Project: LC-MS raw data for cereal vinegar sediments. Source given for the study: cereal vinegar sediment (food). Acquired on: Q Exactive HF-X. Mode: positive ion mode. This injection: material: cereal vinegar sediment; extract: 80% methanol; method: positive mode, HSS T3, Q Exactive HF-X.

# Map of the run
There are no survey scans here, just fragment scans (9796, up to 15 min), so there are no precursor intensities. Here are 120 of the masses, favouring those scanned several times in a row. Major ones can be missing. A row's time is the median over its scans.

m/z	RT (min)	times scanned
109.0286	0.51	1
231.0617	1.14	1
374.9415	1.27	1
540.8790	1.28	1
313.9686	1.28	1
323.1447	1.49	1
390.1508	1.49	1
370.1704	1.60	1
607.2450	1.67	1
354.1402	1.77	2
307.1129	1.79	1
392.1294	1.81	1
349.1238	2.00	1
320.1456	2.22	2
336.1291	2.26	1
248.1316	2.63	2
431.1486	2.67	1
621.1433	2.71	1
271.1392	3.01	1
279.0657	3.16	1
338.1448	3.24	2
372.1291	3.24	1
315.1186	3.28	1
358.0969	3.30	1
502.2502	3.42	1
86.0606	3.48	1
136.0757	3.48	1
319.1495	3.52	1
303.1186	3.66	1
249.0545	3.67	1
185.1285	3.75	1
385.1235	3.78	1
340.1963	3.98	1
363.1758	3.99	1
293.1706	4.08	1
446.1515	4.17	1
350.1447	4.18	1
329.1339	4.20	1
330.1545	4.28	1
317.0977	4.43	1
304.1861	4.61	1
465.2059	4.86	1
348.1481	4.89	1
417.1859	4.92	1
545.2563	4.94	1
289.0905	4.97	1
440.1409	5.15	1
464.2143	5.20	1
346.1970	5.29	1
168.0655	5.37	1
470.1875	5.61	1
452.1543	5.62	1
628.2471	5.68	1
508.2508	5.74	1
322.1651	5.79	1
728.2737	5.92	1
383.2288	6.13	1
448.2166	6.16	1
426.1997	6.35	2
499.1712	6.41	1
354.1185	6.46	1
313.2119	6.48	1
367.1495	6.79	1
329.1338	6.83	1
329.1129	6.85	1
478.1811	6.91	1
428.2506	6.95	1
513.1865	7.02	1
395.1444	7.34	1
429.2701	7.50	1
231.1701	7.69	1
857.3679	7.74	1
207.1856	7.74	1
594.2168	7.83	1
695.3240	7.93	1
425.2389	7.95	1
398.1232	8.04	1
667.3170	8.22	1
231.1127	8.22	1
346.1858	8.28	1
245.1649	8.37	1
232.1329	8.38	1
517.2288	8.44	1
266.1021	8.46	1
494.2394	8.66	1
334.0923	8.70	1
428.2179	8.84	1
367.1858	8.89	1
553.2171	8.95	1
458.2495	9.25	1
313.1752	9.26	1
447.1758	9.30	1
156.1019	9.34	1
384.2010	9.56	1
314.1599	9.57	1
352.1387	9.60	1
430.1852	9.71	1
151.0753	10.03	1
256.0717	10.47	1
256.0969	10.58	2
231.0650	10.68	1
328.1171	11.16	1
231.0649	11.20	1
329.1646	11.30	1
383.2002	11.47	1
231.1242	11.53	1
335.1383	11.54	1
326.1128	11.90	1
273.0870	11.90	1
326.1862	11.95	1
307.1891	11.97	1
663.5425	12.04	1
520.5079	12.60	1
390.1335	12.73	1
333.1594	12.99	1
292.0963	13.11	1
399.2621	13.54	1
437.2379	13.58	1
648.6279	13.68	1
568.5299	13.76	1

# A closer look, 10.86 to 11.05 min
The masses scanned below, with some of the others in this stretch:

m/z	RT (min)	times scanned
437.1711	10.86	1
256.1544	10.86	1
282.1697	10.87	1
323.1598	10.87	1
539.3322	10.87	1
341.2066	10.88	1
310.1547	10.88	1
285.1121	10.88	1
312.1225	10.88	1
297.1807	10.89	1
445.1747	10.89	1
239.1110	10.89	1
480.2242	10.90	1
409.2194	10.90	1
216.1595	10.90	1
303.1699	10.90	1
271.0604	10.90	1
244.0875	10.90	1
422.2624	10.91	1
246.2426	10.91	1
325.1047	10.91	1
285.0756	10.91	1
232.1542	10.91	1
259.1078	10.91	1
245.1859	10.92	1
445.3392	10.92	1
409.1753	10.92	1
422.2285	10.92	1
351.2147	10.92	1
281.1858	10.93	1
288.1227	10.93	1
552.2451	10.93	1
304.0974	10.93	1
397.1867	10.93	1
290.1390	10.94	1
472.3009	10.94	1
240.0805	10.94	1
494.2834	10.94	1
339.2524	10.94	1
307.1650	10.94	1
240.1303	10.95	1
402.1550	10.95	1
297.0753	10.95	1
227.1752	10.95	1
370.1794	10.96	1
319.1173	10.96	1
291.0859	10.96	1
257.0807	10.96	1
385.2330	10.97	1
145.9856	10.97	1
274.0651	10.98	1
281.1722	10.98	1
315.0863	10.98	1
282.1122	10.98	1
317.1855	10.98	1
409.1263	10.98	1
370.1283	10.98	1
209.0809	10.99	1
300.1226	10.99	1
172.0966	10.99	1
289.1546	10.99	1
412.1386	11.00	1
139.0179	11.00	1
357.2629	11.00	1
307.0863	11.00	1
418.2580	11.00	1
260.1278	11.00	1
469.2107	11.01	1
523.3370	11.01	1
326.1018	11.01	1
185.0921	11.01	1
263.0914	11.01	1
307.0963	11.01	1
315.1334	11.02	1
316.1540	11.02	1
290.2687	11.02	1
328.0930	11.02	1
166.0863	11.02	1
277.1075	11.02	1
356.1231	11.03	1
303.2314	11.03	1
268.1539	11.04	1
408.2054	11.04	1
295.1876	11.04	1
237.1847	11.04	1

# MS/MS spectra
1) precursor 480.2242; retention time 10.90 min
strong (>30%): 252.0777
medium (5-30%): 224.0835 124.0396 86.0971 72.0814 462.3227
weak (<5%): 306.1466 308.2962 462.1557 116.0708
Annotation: Low-mass fragments fit 124.0396 C6H6NO2+, 86.0971 C5H12N+, 72.0814 C4H10N+. No formula scored well. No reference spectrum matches.

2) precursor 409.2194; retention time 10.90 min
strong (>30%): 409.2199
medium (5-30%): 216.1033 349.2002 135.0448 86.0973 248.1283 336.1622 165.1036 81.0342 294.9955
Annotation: Losses from the precursor: C2H4O2 to 349.2002. Low-mass fragments fit 165.1036 C9H13N2O+, 86.0973 C5H12N+, 81.0342 C5H5O+. Often a marker: 86.0973 (leucine or isoleucine immonium); isomers are possible. No formula scored well. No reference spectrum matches.

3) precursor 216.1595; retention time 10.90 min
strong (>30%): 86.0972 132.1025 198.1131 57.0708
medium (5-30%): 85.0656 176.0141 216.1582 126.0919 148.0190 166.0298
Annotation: Likely formula C11H21NO3 ([M+H]+, ion C11H22NO3+).
Peak formulas, by exact mass: m/z 57.0708 C4H9+ | m/z 85.0656 C5H9O+ | m/z 86.0972 C5H12N+ | m/z 126.0919 C7H12NO+ loss of C4H10O2 | m/z 132.1025 C6H14NO2+ loss of C5H8O | m/z 216.1582 C11H22NO3+ (precursor)

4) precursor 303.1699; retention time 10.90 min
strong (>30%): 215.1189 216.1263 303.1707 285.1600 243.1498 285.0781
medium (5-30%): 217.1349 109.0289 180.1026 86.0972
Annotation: Best ion formula, uncertain: C17H23N2O3+.
Peak formulas, by exact mass: m/z 86.0972 C5H12N+ | m/z 109.0289 C6H5O2+ | m/z 180.1026 C10H14NO2+ | m/z 215.1189 C13H15N2O+ loss of C4H8O2 | m/z 216.1263 C13H16N2O+• | m/z 217.1349 C13H17N2O+ loss of C4H6O2 | m/z 243.1498 C15H19N2O+ loss of C2H4O2 | m/z 285.1600 C17H21N2O2+ loss of H2O | m/z 303.1707 C17H23N2O3+ (precursor)

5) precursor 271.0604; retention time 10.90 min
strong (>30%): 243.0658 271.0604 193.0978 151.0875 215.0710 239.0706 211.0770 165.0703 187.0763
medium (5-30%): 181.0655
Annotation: Losses from the precursor: CO to 243.0658. Low-mass fragments fit 151.0875 C8H11N2O+. No formula scored well. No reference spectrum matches.

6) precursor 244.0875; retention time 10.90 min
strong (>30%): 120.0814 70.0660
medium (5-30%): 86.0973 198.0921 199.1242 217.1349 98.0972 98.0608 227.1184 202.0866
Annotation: Low-mass fragments fit 86.0973 C5H12N+, 70.0660 C4H8N+. Often a marker: 70.0660 (proline immonium); isomers are possible. No formula scored well. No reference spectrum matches.

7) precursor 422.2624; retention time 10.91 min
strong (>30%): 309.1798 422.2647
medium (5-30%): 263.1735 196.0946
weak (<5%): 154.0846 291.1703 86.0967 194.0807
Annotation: Likely formula C20H37N3O5 ([M+Na]+, ion C20H37N3NaO5+).
Peak formulas, by exact mass: m/z 154.0846 C6H13NNaO2+ | m/z 263.1735 C13H24N2NaO2+ | m/z 291.1703 C14H24N2NaO3+ | m/z 309.1798 C14H26N2NaO4+ | m/z 422.2647 C20H37N3NaO5+ (precursor)

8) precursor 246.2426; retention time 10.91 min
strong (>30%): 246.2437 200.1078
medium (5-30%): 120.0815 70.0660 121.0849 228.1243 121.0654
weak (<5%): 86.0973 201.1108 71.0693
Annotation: Best ion formula, uncertain: C14H32NO2+.

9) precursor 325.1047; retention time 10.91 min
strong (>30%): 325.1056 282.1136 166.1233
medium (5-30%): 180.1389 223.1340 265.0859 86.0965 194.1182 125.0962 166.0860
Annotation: Losses from the precursor: C2H4O2 to 265.0859. Low-mass fragments fit 166.1233 C10H16NO+, 86.0965 C5H12N+. No formula scored well. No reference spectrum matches.

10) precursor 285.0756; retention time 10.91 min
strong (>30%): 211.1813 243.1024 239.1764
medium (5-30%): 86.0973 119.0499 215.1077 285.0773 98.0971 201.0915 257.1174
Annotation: Low-mass fragments fit 98.0971 C6H12N+, 86.0973 C5H12N+. No formula scored well. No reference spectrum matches.

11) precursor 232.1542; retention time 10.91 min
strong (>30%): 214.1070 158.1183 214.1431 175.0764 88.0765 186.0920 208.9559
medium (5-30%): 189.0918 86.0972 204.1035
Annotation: Best ion formula, uncertain: C11H22NO4+. This spectrum alone may not be enough to confirm it.

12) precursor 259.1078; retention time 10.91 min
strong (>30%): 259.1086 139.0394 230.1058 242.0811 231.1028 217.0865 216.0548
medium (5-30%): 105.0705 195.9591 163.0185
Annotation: Likely formula C14H14N2O3 ([M+H]+, ion C14H15N2O3+).
Peak formulas, by exact mass: m/z 105.0705 C8H9+ | m/z 139.0394 C7H7O3+ | m/z 216.0548 C11H8N2O3+• | m/z 217.0865 C13H13O3+ loss of CH2N2 | m/z 230.1058 C13H14N2O2+• | m/z 259.1086 C14H15N2O3+ (precursor)

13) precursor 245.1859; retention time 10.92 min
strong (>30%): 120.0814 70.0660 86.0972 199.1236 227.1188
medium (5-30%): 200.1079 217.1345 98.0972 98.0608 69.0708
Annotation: Likely formula C12H24N2O3 ([M+H]+, ion C12H25N2O3+).
Peak formulas, by exact mass: m/z 69.0708 C5H9+ | m/z 70.0660 C4H8N+ | m/z 86.0972 C5H12N+ | m/z 98.0608 C5H8NO+ | m/z 98.0972 C6H12N+ | m/z 120.0814 C8H10N+

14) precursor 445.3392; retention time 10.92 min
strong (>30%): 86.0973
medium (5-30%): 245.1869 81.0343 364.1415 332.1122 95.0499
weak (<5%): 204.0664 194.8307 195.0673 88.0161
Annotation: Low-mass fragments fit 95.0499 C6H7O+, 86.0973 C5H12N+, 81.0343 C5H5O+. Often a marker: 86.0973 (leucine or isoleucine immonium); isomers are possible. No formula scored well. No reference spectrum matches.

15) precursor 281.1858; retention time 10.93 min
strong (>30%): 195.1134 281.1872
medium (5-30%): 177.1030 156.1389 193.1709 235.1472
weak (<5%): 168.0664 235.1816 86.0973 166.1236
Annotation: Ion formula C15H25N2O3+; adduct and structure open.
Peak formulas, by exact mass: m/z 86.0973 C5H12N+ | m/z 156.1389 C9H18NO+ | m/z 168.0664 C8H10NO3+ | m/z 177.1030 C10H13N2O+ | m/z 193.1709 C12H21N2+ loss of C3H4O3 | m/z 195.1134 C10H15N2O2+ loss of C5H10O | m/z 235.1816 C14H23N2O+ loss of CH2O2 | m/z 281.1872 C15H25N2O3+ (precursor)

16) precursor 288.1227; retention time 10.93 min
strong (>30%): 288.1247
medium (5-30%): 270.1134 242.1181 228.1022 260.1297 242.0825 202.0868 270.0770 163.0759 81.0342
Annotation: Best ion formula, uncertain: C16H18NO4+.
Peak formulas, by exact mass: m/z 81.0342 C5H5O+ | m/z 163.0759 C10H11O2+ | m/z 202.0868 C12H12NO2+ loss of C4H6O2 | m/z 228.1022 C14H14NO2+ loss of C2H4O2 | m/z 242.0825 C14H12NO3+ loss of C2H6O | m/z 242.1181 C15H16NO2+ loss of CH2O2 | m/z 260.1297 C15H18NO3+ loss of CO | m/z 270.1134 C16H16NO3+ loss of H2O | m/z 288.1247 C16H18NO4+ (precursor)

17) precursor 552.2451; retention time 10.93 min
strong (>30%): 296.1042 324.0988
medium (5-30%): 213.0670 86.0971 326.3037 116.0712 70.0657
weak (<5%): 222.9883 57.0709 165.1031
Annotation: Low-mass fragments fit 116.0712 C5H10NO2+, 86.0971 C5H12N+, 70.0657 C4H8N+. No formula scored well. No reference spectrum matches.

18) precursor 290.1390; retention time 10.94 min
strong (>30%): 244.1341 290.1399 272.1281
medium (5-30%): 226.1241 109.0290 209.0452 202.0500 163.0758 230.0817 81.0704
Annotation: Ion formula C16H20NO4+; adduct and structure open.
Possible structures for C16H19NO4 [M+H]+ (probability): 2-(hept-6-ynoylamino)-3-(4-hydroxyphenyl)propanoic acid, C#CCCCCC(=O)NC(Cc1ccc(O)cc1)C(=O)O (19%) | other (81%)
Peak formulas, by exact mass: m/z 81.0704 C6H9+ | m/z 109.0290 C6H5O2+ | m/z 163.0758 C10H11O2+ | m/z 202.0500 C11H8NO3+ loss of C5H12O | m/z 226.1241 C15H16NO+ loss of CH2O2 + H2O | m/z 230.0817 C13H12NO3+ loss of C3H8O | m/z 244.1341 C15H18NO2+ loss of CH2O2 | m/z 290.1399 C16H20NO4+ (precursor)

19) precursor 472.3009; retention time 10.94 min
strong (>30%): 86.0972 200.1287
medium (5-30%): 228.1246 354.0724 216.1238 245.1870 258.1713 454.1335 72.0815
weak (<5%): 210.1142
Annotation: Likely formula C23H41N3O7 ([M+H]+, ion C23H42N3O7+).
Peak formulas, by exact mass: m/z 72.0815 C4H10N+ | m/z 86.0972 C5H12N+ | m/z 200.1287 C10H18NO3+ | m/z 210.1142 C11H16NO3+ | m/z 216.1238 C10H18NO4+ | m/z 228.1246 C11H18NO4+ | m/z 245.1870 C12H25N2O3+ | m/z 258.1713 C13H24NO4+

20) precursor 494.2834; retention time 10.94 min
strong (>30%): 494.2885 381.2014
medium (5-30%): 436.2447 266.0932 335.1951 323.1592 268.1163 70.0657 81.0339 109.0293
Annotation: Appears at about the same time as scan 19, and the two masses fit one molecule, C23H41N3O7, as [M+H]+ there and [M+Na]+ here. That would make the ion C23H41N3NaO7+.
Peak formulas, by exact mass: m/z 70.0657 C4H8N+ | m/z 81.0339 C5H5O+ | m/z 109.0293 C6H5O2+ | m/z 268.1163 C11H19NNaO5+ | m/z 323.1592 C14H24N2NaO5+ | m/z 335.1951 C16H28N2NaO4+ | m/z 381.2014 C17H30N2NaO6+ | m/z 494.2885 C23H41N3NaO7+ (precursor)

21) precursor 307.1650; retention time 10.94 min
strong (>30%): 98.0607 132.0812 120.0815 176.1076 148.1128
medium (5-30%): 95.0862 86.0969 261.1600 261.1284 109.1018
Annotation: Likely formula C16H22N2O4 ([M+H]+, ion C16H23N2O4+). Class: Carboxylic acids and derivatives.
Peak formulas, by exact mass: m/z 86.0969 C5H12N+ | m/z 95.0862 C7H11+ | m/z 98.0607 C5H8NO+ | m/z 109.1018 C8H13+ | m/z 120.0815 C8H10N+ | m/z 132.0812 C9H10N+ | m/z 148.1128 C10H14N+ | m/z 176.1076 C11H14NO+ | m/z 261.1600 C15H21N2O2+ loss of CH2O2

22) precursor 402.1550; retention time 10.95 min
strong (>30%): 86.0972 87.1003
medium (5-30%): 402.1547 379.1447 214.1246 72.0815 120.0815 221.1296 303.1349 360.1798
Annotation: Low-mass fragments fit 120.0815 C8H10N+, 86.0972 C5H12N+, 72.0815 C4H10N+. Often a marker: 86.0972 (leucine or isoleucine immonium); isomers are possible. No formula scored well. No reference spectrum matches.

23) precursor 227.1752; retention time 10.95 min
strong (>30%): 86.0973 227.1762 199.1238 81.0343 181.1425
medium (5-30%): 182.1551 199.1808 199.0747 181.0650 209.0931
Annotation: Likely formula C12H22N2O2 ([M+H]+, ion C12H23N2O2+). Class: Carboxylic acids and derivatives.
Peak formulas, by exact mass: m/z 81.0343 C5H5O+ | m/z 86.0973 C5H12N+ | m/z 182.1551 C11H20NO+ loss of CH3NO | m/z 199.1808 C11H23N2O+ loss of CO | m/z 227.1762 C12H23N2O2+ (precursor)

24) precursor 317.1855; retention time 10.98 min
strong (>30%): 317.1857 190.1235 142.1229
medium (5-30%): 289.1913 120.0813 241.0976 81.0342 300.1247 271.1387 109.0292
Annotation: Best ion formula, uncertain: C18H25N2O3+.
Peak formulas, by exact mass: m/z 81.0342 C5H5O+ | m/z 109.0292 C6H5O2+ | m/z 120.0813 C8H10N+ | m/z 142.1229 C8H16NO+ | m/z 190.1235 C12H16NO+ | m/z 289.1913 C17H25N2O2+ loss of CO | m/z 317.1857 C18H25N2O3+ (precursor)

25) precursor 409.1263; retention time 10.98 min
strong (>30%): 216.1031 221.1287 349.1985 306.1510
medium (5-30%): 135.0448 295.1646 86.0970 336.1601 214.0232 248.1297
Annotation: Low-mass fragments fit 86.0970 C5H12N+. Often a marker: 86.0970 (leucine or isoleucine immonium); isomers are possible. No formula scored well. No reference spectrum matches.

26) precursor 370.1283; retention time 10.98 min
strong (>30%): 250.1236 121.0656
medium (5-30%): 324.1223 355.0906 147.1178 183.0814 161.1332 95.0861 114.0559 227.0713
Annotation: Best ion formula, uncertain: C20H20NO6+.
Peak formulas, by exact mass: m/z 95.0861 C7H11+ | m/z 114.0559 C5H8NO2+ | m/z 121.0656 C8H9O+ | m/z 147.1178 C11H15+ | m/z 183.0814 C13H11O+ | m/z 227.0713 C14H11O3+ | m/z 250.1236 C17H16NO+

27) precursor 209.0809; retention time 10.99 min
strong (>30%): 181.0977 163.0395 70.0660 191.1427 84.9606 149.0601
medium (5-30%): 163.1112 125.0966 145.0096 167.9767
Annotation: Losses from the precursor: C2H6O to 163.0395, C2H4O2 to 149.0601. Low-mass fragments fit 125.0966 C8H13O+, 70.0660 C4H8N+. Often a marker: 70.0660 (proline immonium); isomers are possible. No formula scored well. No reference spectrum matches.

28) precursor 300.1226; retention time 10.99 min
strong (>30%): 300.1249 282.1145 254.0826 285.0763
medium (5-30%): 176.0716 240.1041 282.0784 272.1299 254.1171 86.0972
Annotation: Ion formula C17H18NO4+; adduct and structure open.
Peak formulas, by exact mass: m/z 86.0972 C5H12N+ | m/z 176.0716 C10H10NO2+ | m/z 254.0826 C15H12NO3+ loss of C2H6O | m/z 272.1299 C16H18NO3+ loss of CO | m/z 282.1145 C17H16NO3+ loss of H2O | m/z 300.1249 C17H18NO4+ (precursor)

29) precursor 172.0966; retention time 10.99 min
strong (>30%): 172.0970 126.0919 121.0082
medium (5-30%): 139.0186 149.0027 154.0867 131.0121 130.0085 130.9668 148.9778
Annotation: Likely formula C8H13NO3 ([M+H]+, ion C8H14NO3+).

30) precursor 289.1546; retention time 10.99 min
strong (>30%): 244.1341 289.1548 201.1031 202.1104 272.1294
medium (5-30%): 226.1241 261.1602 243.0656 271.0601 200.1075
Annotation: Best ion formula, uncertain: C16H21N2O3+.
Peak formulas, by exact mass: m/z 200.1075 C13H14NO+ loss of C3H7NO2 | m/z 201.1031 C12H13N2O+ loss of C4H8O2 | m/z 202.1104 C12H14N2O+• | m/z 226.1241 C15H16NO+ loss of CH5NO2 | m/z 244.1341 C15H18NO2+ loss of CH3NO | m/z 261.1602 C15H21N2O2+ loss of CO | m/z 272.1294 C16H18NO3+ loss of NH3 | m/z 289.1548 C16H21N2O3+ (precursor)

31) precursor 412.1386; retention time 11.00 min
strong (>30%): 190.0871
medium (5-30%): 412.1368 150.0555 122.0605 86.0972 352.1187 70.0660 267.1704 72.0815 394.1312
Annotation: C22H22NO7+ fits the precursor's mass; [M+H]+ of C22H21NO7. Structure not assigned.
Peak formulas, by exact mass: m/z 70.0660 C4H8N+ | m/z 72.0815 C4H10N+ | m/z 86.0972 C5H12N+ | m/z 122.0605 C7H8NO+ | m/z 150.0555 C8H8NO2+ | m/z 190.0871 C11H12NO2+ | m/z 352.1187 C20H18NO5+ loss of C2H4O2 | m/z 394.1312 C22H20NO6+ loss of H2O | m/z 412.1368 C22H22NO7+ (precursor)

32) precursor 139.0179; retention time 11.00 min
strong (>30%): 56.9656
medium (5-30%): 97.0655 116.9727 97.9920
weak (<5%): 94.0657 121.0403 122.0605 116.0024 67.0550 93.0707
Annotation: Probably not a sample metabolite as such: calcium adduct ion, CaC4H7N2O+.

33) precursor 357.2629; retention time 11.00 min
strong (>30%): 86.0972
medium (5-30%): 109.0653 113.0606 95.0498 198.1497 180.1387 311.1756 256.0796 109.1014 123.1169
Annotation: Low-mass fragments fit 123.1169 C9H15+, 113.0606 C6H9O2+, 109.1014 C8H13+, 109.0653 C7H9O+, 95.0498 C6H7O+, 86.0972 C5H12N+. Often a marker: 86.0972 (leucine or isoleucine immonium); isomers are possible. No formula scored well. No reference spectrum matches.

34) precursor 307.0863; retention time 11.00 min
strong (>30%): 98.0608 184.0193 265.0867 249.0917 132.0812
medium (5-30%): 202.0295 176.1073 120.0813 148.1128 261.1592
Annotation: Low-mass fragments fit 148.1128 C10H14N+, 132.0812 C9H10N+, 120.0813 C8H10N+, 98.0608 C5H8NO+. Often a marker: 120.0813 (phenylalanine immonium); isomers are possible. No formula scored well. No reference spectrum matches.

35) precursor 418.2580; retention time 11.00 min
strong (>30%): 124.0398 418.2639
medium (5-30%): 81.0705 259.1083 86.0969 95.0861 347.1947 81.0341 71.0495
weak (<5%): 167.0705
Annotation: Tentative formulas, best first: C24H36NO5+ 0.50. Assuming C24H36NO5+: fragment formulas: 167.0705 C9H11O3+, 95.0861 C7H11+, 81.0705 C6H9+, 81.0341 C5H5O+, 71.0495 C4H7O+. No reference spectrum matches.

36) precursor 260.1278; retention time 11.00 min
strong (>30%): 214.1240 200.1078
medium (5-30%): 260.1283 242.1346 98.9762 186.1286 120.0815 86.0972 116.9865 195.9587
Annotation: Ion formula C15H18NO3+; adduct and structure open.
Possible structures for C15H17NO3 [M+H]+ (probability): 2-(hex-5-ynoylamino)-3-phenylpropanoic acid, C#CCCCC(=O)NC(Cc1ccccc1)C(=O)O (13%) | other (87%)
Peak formulas, by exact mass: m/z 86.0972 C5H12N+ | m/z 120.0815 C8H10N+ | m/z 186.1286 C13H16N+ loss of C2H2O3 | m/z 200.1078 C13H14NO+ loss of C2H4O2 | m/z 214.1240 C14H16NO+ loss of CH2O2 | m/z 260.1283 C15H18NO3+ (precursor)

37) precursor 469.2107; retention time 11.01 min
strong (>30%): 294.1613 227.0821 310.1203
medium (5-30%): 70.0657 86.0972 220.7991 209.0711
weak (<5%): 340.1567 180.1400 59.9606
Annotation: Low-mass fragments fit 86.0972 C5H12N+, 70.0657 C4H8N+. No formula scored well. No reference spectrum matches.

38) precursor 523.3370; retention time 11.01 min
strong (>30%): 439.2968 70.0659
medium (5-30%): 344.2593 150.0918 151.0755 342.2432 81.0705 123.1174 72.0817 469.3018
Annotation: Best ion formula, uncertain: C28H47N2O7+.
Peak formulas, by exact mass: m/z 70.0659 C4H8N+ | m/z 72.0817 C4H10N+ | m/z 81.0705 C6H9+ | m/z 123.1174 C9H15+ | m/z 150.0918 C9H12NO+ | m/z 151.0755 C9H11O2+ | m/z 342.2432 C22H32NO2+ | m/z 344.2593 C22H34NO2+ | m/z 439.2968 C27H39N2O3+

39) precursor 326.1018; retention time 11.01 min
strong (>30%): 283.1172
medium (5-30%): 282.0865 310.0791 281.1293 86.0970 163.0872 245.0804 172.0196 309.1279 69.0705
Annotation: Low-mass fragments fit 86.0970 C5H12N+, 69.0705 C5H9+. No formula scored well. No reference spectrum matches.

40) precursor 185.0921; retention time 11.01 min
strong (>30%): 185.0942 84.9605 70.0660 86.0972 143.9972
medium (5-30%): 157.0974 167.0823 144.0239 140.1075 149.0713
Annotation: Ion formula C8H13N2O3+; adduct and structure open.

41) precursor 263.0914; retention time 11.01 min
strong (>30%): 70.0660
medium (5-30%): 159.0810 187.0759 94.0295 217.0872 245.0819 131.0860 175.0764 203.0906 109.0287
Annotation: Losses from the precursor: H2O to 245.0819, CH2O2 to 217.0872. Low-mass fragments fit 131.0860 C10H11+, 109.0287 C6H5O2+, 94.0295 C5H4NO+, 70.0660 C4H8N+. Often a marker: 70.0660 (proline immonium); isomers are possible. No formula scored well. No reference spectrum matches.

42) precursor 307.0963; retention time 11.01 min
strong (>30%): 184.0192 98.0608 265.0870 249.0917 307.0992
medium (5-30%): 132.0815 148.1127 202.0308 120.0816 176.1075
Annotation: Losses from the precursor: C2H2O to 265.0870. Low-mass fragments fit 148.1127 C10H14N+, 132.0815 C9H10N+, 120.0816 C8H10N+, 98.0608 C5H8NO+. Often a marker: 120.0816 (phenylalanine immonium); isomers are possible. Tentative formulas, best first: C11H19N2O6S+ 0.11. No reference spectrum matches.

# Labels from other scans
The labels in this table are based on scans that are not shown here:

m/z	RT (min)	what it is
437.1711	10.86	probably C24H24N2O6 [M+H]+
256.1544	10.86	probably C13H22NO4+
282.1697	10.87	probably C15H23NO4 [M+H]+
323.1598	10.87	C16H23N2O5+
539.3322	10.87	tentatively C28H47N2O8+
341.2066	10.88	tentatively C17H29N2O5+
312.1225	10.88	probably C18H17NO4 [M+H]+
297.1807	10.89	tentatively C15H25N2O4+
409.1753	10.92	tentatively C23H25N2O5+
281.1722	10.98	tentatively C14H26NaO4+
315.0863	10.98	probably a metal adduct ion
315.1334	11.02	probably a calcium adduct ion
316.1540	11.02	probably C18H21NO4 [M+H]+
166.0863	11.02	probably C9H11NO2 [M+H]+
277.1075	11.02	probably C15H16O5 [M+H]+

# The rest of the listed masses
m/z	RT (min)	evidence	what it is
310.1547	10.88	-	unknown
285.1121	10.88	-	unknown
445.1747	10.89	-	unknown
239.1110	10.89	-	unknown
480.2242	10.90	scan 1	unknown
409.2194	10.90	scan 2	unknown
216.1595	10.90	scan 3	probably C11H21NO3 [M+H]+
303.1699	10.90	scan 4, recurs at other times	tentatively C17H23N2O3+ (perhaps background, or a peak's tail)
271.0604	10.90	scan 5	unknown
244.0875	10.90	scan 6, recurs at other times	unknown (perhaps background, or a peak's tail)
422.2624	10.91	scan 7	probably C20H37N3O5 [M+Na]+
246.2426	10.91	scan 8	tentatively C14H32NO2+
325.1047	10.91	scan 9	unknown
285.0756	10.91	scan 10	unknown
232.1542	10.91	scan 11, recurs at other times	tentatively C11H22NO4+ (perhaps background, or a peak's tail)
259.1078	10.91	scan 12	probably C14H14N2O3 [M+H]+
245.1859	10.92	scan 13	probably C12H24N2O3 [M+H]+
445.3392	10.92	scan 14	unknown
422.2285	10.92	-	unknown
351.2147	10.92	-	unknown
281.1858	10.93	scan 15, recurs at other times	C15H25N2O3+ (perhaps background, or a peak's tail)
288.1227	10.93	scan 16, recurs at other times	tentatively C16H18NO4+ (perhaps background, or a peak's tail)
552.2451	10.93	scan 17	unknown
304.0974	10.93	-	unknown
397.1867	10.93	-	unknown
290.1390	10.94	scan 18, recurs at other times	C16H20NO4+ (perhaps background, or a peak's tail)
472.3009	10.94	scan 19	probably C23H41N3O7 [M+H]+
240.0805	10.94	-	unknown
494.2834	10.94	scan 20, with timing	probably [M+Na]+ of the molecule that gives 472.3009 (C23H41N3O7)
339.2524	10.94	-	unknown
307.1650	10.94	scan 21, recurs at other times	probably C16H22N2O4 [M+H]+ (perhaps background, or a peak's tail)
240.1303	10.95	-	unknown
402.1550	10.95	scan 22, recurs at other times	unknown (perhaps background, or a peak's tail)
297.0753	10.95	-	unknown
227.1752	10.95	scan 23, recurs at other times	probably C12H22N2O2 [M+H]+ (perhaps background, or a peak's tail)
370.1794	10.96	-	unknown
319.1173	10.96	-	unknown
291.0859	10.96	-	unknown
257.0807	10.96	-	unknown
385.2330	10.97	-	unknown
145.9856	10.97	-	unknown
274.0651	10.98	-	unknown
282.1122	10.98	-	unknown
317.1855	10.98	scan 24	tentatively C18H25N2O3+
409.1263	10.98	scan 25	unknown
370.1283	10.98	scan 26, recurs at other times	tentatively C20H20NO6+ (perhaps background, or a peak's tail)
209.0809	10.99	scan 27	unknown
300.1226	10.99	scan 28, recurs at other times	C17H18NO4+ (perhaps background, or a peak's tail)
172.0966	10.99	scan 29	probably C8H13NO3 [M+H]+
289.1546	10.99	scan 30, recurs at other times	tentatively C16H21N2O3+ (perhaps background, or a peak's tail)
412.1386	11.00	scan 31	probably C22H21NO7 [M+H]+
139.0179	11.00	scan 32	probably a calcium adduct ion
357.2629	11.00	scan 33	unknown
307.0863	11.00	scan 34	unknown
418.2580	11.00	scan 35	unknown
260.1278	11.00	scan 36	C15H18NO3+
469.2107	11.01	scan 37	unknown
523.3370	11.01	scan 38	tentatively C28H47N2O7+
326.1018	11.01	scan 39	unknown
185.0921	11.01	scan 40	probably C8H13N2O3+
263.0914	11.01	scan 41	unknown
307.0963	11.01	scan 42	unknown
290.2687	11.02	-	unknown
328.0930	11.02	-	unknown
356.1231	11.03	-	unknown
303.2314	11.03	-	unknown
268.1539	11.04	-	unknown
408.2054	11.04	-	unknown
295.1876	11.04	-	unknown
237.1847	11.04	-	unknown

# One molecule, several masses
- At 10.94 min, 2 masses probably come from one molecule, C23H41N3O7: 472.3009 [M+H]+ and 494.2834 [M+Na]+.